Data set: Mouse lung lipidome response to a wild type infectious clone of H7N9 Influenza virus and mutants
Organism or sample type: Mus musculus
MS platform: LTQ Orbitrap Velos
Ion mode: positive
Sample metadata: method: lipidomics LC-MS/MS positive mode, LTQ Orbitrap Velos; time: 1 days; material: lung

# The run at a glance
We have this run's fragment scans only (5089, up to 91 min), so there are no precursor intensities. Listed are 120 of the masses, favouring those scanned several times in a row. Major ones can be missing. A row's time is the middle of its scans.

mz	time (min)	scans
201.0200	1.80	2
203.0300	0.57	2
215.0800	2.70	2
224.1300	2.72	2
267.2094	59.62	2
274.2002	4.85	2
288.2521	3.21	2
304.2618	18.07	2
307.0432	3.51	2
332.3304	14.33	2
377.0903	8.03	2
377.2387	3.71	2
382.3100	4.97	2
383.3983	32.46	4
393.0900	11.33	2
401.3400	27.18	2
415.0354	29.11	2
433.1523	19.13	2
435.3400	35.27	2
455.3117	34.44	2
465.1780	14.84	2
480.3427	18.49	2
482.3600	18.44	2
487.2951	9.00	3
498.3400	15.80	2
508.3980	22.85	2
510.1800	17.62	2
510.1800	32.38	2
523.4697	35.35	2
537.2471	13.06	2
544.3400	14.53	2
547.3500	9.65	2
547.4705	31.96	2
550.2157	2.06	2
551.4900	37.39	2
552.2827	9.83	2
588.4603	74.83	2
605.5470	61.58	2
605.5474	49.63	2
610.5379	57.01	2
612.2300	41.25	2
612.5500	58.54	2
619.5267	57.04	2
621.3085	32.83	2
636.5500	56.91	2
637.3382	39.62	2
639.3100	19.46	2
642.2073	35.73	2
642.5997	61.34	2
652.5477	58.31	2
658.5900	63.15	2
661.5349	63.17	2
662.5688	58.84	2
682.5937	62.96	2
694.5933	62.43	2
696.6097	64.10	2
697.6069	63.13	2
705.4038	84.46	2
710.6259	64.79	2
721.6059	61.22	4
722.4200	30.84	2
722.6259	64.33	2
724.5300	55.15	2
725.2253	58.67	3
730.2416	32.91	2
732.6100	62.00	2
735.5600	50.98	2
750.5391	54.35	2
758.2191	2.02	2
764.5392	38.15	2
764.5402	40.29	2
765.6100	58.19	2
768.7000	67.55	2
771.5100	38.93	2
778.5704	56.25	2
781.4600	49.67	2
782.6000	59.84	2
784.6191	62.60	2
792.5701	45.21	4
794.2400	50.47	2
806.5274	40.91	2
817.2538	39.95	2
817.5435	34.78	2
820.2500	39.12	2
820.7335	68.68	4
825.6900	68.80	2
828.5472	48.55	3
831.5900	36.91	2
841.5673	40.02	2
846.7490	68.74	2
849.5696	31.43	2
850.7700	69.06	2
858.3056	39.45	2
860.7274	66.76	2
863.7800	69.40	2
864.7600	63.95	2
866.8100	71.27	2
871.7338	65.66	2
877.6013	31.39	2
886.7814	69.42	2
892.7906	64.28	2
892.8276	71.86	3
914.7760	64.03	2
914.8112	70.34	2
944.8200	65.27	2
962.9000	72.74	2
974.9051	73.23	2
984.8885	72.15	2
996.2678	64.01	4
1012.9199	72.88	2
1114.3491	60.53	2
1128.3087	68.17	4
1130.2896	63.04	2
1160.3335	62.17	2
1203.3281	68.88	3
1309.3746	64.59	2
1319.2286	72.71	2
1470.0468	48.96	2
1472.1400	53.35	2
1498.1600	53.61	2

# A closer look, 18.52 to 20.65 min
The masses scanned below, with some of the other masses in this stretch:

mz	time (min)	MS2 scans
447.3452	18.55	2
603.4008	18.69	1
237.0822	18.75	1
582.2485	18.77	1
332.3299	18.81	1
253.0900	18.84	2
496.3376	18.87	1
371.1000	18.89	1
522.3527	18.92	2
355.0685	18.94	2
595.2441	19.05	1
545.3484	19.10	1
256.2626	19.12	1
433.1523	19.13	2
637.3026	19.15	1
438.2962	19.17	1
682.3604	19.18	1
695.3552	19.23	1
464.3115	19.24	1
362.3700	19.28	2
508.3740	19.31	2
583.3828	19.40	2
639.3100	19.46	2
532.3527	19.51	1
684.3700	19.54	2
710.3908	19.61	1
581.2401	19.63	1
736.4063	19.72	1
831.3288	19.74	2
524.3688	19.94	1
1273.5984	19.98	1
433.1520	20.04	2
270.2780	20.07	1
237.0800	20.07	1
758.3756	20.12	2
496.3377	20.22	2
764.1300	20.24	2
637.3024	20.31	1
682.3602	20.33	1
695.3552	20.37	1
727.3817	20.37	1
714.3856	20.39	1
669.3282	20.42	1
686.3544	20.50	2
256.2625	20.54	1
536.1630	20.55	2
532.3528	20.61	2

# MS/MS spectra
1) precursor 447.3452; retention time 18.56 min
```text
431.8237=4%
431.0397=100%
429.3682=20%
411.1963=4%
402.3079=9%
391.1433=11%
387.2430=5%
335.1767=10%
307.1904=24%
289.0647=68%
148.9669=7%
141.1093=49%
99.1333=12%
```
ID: Ion formula probably C28H47O4+. Much of the strong signal is not assigned to this ion.

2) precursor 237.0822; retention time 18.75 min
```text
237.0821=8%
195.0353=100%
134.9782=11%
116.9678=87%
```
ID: Reads as inorganic or metal-containing ion.

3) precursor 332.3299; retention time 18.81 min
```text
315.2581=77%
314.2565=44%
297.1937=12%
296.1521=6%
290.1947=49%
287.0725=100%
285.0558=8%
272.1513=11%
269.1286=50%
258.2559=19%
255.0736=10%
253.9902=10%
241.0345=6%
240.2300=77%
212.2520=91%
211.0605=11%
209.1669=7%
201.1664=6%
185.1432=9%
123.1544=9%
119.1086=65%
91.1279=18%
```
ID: The ion is C23H42N+. This scan alone may not settle the call. Much of the strong signal is not assigned to this ion.

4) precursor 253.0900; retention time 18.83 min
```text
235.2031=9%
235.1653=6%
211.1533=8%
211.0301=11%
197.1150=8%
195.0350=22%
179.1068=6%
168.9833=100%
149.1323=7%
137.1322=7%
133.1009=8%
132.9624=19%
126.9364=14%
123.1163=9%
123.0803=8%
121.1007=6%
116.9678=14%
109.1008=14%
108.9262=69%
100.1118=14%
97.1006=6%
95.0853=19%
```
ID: Fragments with one fitting formula: 149.1323 C11H17+, 133.1009 C10H13+, 123.1163 C9H15+, 123.0803 C8H11O+, 121.1007 C9H13+, 109.1008 C8H13+, 97.1006 C7H13+, 95.0853 C7H11+. No confident formula. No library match.

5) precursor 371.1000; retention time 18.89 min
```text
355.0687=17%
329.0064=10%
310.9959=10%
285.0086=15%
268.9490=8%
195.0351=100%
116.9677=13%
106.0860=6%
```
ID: Reads as siloxane background ion. This scan alone may not settle the call.

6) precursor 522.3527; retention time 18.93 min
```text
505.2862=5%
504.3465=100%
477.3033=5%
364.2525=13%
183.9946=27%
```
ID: The ion is C26H53NO7P+. This scan alone may not settle the call.

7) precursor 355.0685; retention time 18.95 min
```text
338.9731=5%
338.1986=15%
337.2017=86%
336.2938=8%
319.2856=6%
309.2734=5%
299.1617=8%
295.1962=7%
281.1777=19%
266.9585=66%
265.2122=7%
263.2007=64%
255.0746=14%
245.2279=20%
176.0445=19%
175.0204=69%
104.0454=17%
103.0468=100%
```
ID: Reads as siloxane background ion. This scan alone may not settle the call.

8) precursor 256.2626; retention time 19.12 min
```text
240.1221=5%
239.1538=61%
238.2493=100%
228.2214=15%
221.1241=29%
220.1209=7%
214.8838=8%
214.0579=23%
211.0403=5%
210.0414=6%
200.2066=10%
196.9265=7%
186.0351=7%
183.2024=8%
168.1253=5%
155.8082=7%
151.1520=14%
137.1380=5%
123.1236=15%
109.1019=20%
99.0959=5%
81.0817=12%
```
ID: Ion formula probably C16H34NO+. Much of the strong signal is not assigned to this ion.

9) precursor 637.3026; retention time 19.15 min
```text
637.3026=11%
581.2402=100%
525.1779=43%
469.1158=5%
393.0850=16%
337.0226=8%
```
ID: Losses from the precursor: C4H8 to 581.2402. Ranked ion formulas (unconfirmed): C27H50NaO15+ 0.40. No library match.

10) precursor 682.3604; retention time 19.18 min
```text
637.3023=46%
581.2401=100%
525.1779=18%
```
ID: Losses from the precursor: C2H7N to 637.3023. Ranked ion formulas (unconfirmed): C31H56NO15+ 0.77. Assuming C31H56NO15+: fragments: 637.3023 C29H49O15+, 581.2401 C25H41O15+, 525.1779 C21H33O15+. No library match.

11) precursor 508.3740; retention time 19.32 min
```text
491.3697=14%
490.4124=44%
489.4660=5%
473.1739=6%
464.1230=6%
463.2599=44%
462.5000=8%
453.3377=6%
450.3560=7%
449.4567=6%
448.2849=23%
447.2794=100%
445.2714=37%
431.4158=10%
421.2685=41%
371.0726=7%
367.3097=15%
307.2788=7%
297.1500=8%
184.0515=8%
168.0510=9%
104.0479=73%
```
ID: Ion formula probably C26H55NO6P+. Much of the strong signal is not assigned to this ion.

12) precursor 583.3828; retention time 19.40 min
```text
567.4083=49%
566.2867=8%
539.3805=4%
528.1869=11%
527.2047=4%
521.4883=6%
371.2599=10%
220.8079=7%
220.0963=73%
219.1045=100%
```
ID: Tentatively CC(C)(C)c1cc(Cn2c(=O)[nH]c(=O)n(Cc3cc(C(C)(C)C)c(O)c(C(C)(C)C)c3)c2=O)cc(C(C)(C)C)c1O (C33H47N3O5, [M+NH4]+). Likely class: Benzene and substituted derivatives. Another ion of the same compound would help confirm this.
Peaks: 219.1045 C16H13N+•; 220.0963 C12H14NO3+; 371.2599 C27H33N+•

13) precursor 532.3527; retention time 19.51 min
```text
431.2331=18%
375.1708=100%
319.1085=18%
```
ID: Ranked ion formulas (unconfirmed): C31H51NO4P+ 0.34. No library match.

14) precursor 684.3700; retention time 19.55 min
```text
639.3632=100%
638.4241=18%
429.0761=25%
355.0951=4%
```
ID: Reads as siloxane background ion. This scan alone may not settle the call.

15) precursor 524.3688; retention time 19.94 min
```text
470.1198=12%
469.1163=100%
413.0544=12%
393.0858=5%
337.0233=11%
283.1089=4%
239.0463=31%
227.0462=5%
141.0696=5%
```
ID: The ion is C26H55NO7P+. Much of the strong signal is not assigned to this ion.

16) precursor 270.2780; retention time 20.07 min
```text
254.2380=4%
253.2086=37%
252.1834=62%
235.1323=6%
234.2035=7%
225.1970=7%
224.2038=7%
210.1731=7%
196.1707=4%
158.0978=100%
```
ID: Ion formula probably C17H36NO+. Much of the strong signal is not assigned to this ion.

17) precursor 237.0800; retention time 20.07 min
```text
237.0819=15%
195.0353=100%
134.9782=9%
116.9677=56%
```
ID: Reads as inorganic or metal-containing ion.

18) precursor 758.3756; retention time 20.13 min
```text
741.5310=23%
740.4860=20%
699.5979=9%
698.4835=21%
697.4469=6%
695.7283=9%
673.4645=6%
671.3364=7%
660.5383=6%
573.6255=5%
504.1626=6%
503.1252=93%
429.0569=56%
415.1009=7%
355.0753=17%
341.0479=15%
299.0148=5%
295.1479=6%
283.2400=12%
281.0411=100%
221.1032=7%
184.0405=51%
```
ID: Ion formula probably C38H56N5O9S+.
Peaks: 184.0405 C6H8N4OS+•; 221.1032 C10H13N4O2+; 283.2400 C21H31+; 429.0569 C14H15N5O9S+•; 503.1252 C24H25NO9S+•; 671.3364 C36H51N2O8S+ (C2H5N3O lost)

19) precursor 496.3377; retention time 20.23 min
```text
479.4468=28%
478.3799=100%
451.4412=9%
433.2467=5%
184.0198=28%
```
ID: The ion is C24H51NO7P+. This scan alone may not settle the call. Much of the strong signal is not assigned to this ion.

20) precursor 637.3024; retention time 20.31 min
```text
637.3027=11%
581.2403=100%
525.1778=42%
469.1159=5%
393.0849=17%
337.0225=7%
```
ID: Losses from the precursor: C4H8 to 581.2403. Ranked ion formulas (unconfirmed): C27H50NaO15+ 0.40. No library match.

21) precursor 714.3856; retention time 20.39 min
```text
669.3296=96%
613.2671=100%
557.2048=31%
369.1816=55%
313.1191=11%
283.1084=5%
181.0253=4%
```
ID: Losses from the precursor: C2H7N to 669.3296. Ranked ion formulas (unconfirmed): C30H61NNaO16+ 0.09. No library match.

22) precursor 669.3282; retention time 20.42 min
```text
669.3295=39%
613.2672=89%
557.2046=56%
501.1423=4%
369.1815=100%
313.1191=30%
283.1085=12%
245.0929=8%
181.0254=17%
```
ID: Losses from the precursor: C4H8 to 613.2672. Ranked ion formulas (unconfirmed): C41H46N2NaO5+ 0.12. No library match.

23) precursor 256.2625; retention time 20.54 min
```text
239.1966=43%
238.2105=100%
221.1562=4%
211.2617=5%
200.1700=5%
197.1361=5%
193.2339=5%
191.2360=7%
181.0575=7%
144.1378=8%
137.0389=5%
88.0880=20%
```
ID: Ion formula probably C16H34NO+. This scan alone may not settle the call. Much of the strong signal is not assigned to this ion.

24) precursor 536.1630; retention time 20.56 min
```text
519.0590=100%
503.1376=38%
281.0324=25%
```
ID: Reads as siloxane background ion. This scan alone may not settle the call.

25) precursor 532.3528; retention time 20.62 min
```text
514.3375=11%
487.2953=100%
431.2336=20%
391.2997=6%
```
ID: Losses from the precursor: C2H7N to 487.2953. Ranked ion formulas (unconfirmed): C31H51NO4P+ 0.70. If right, neutral C31H50NO4P, [M+H]+. Assuming C31H51NO4P+: fragments: 487.2953 C29H44O4P+, 431.2336 C25H36O4P+, 391.2997 C28H39O+. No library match.

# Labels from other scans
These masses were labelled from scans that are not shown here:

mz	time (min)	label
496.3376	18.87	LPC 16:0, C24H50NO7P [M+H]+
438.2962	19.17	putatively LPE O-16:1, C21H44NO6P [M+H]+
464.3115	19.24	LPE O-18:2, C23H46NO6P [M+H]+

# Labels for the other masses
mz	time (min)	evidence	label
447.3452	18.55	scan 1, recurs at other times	tentatively C28H47O4+ (the spectrum may be mixed) (perhaps background, or a peak's tail)
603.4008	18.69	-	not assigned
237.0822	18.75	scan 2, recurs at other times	probably an inorganic or metal-containing ion (perhaps background, or a peak's tail)
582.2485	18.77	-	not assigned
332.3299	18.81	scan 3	probably C23H42N+ (the spectrum may be mixed)
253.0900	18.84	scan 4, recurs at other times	not assigned (perhaps background, or a peak's tail)
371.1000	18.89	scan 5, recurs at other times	probably a siloxane background ion (perhaps background, or a peak's tail)
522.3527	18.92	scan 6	probably C26H53NO7P+
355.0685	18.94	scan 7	probably a siloxane background ion
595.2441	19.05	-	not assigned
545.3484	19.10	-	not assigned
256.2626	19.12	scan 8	tentatively C16H34NO+ (the spectrum may be mixed)
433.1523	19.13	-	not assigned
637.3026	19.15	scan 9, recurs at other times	not assigned (perhaps background, or a peak's tail)
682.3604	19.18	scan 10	not assigned
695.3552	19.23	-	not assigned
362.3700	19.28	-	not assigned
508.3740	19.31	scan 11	tentatively C26H55NO6P+ (the spectrum may be mixed)
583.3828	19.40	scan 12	tentatively CC(C)(C)c1cc(Cn2c(=O)[nH]c(=O)n(Cc3cc(C(C)(C)C)c(O)c(C(C)(C)C)c3)c2=O)cc(C(C)(C)C)c1O, C33H47N3O5 [M+NH4]+, usually a lab contaminant
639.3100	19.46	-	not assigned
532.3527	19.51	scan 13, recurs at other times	not assigned (perhaps background, or a peak's tail)
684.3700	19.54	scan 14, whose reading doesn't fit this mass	not assigned
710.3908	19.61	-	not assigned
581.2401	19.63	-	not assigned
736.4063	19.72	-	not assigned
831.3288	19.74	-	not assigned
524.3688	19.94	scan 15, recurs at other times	probably C26H55NO7P+ (the spectrum may be mixed) (perhaps background, or a peak's tail)
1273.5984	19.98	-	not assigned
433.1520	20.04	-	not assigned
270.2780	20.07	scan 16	tentatively C17H36NO+ (the spectrum may be mixed)
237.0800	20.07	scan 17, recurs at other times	probably an inorganic or metal-containing ion (perhaps background, or a peak's tail)
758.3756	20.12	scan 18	tentatively C38H56N5O9S+
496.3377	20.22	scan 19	probably C24H51NO7P+ (the spectrum may be mixed)
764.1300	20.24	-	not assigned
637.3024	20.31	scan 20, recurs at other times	not assigned (perhaps background, or a peak's tail)
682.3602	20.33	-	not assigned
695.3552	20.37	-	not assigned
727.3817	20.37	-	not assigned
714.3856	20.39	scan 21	not assigned
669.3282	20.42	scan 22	not assigned
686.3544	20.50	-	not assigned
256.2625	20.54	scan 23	tentatively C16H34NO+ (the spectrum may be mixed)
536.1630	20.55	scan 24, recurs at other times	probably a siloxane background ion (perhaps background, or a peak's tail)
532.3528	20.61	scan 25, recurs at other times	not assigned (perhaps background, or a peak's tail)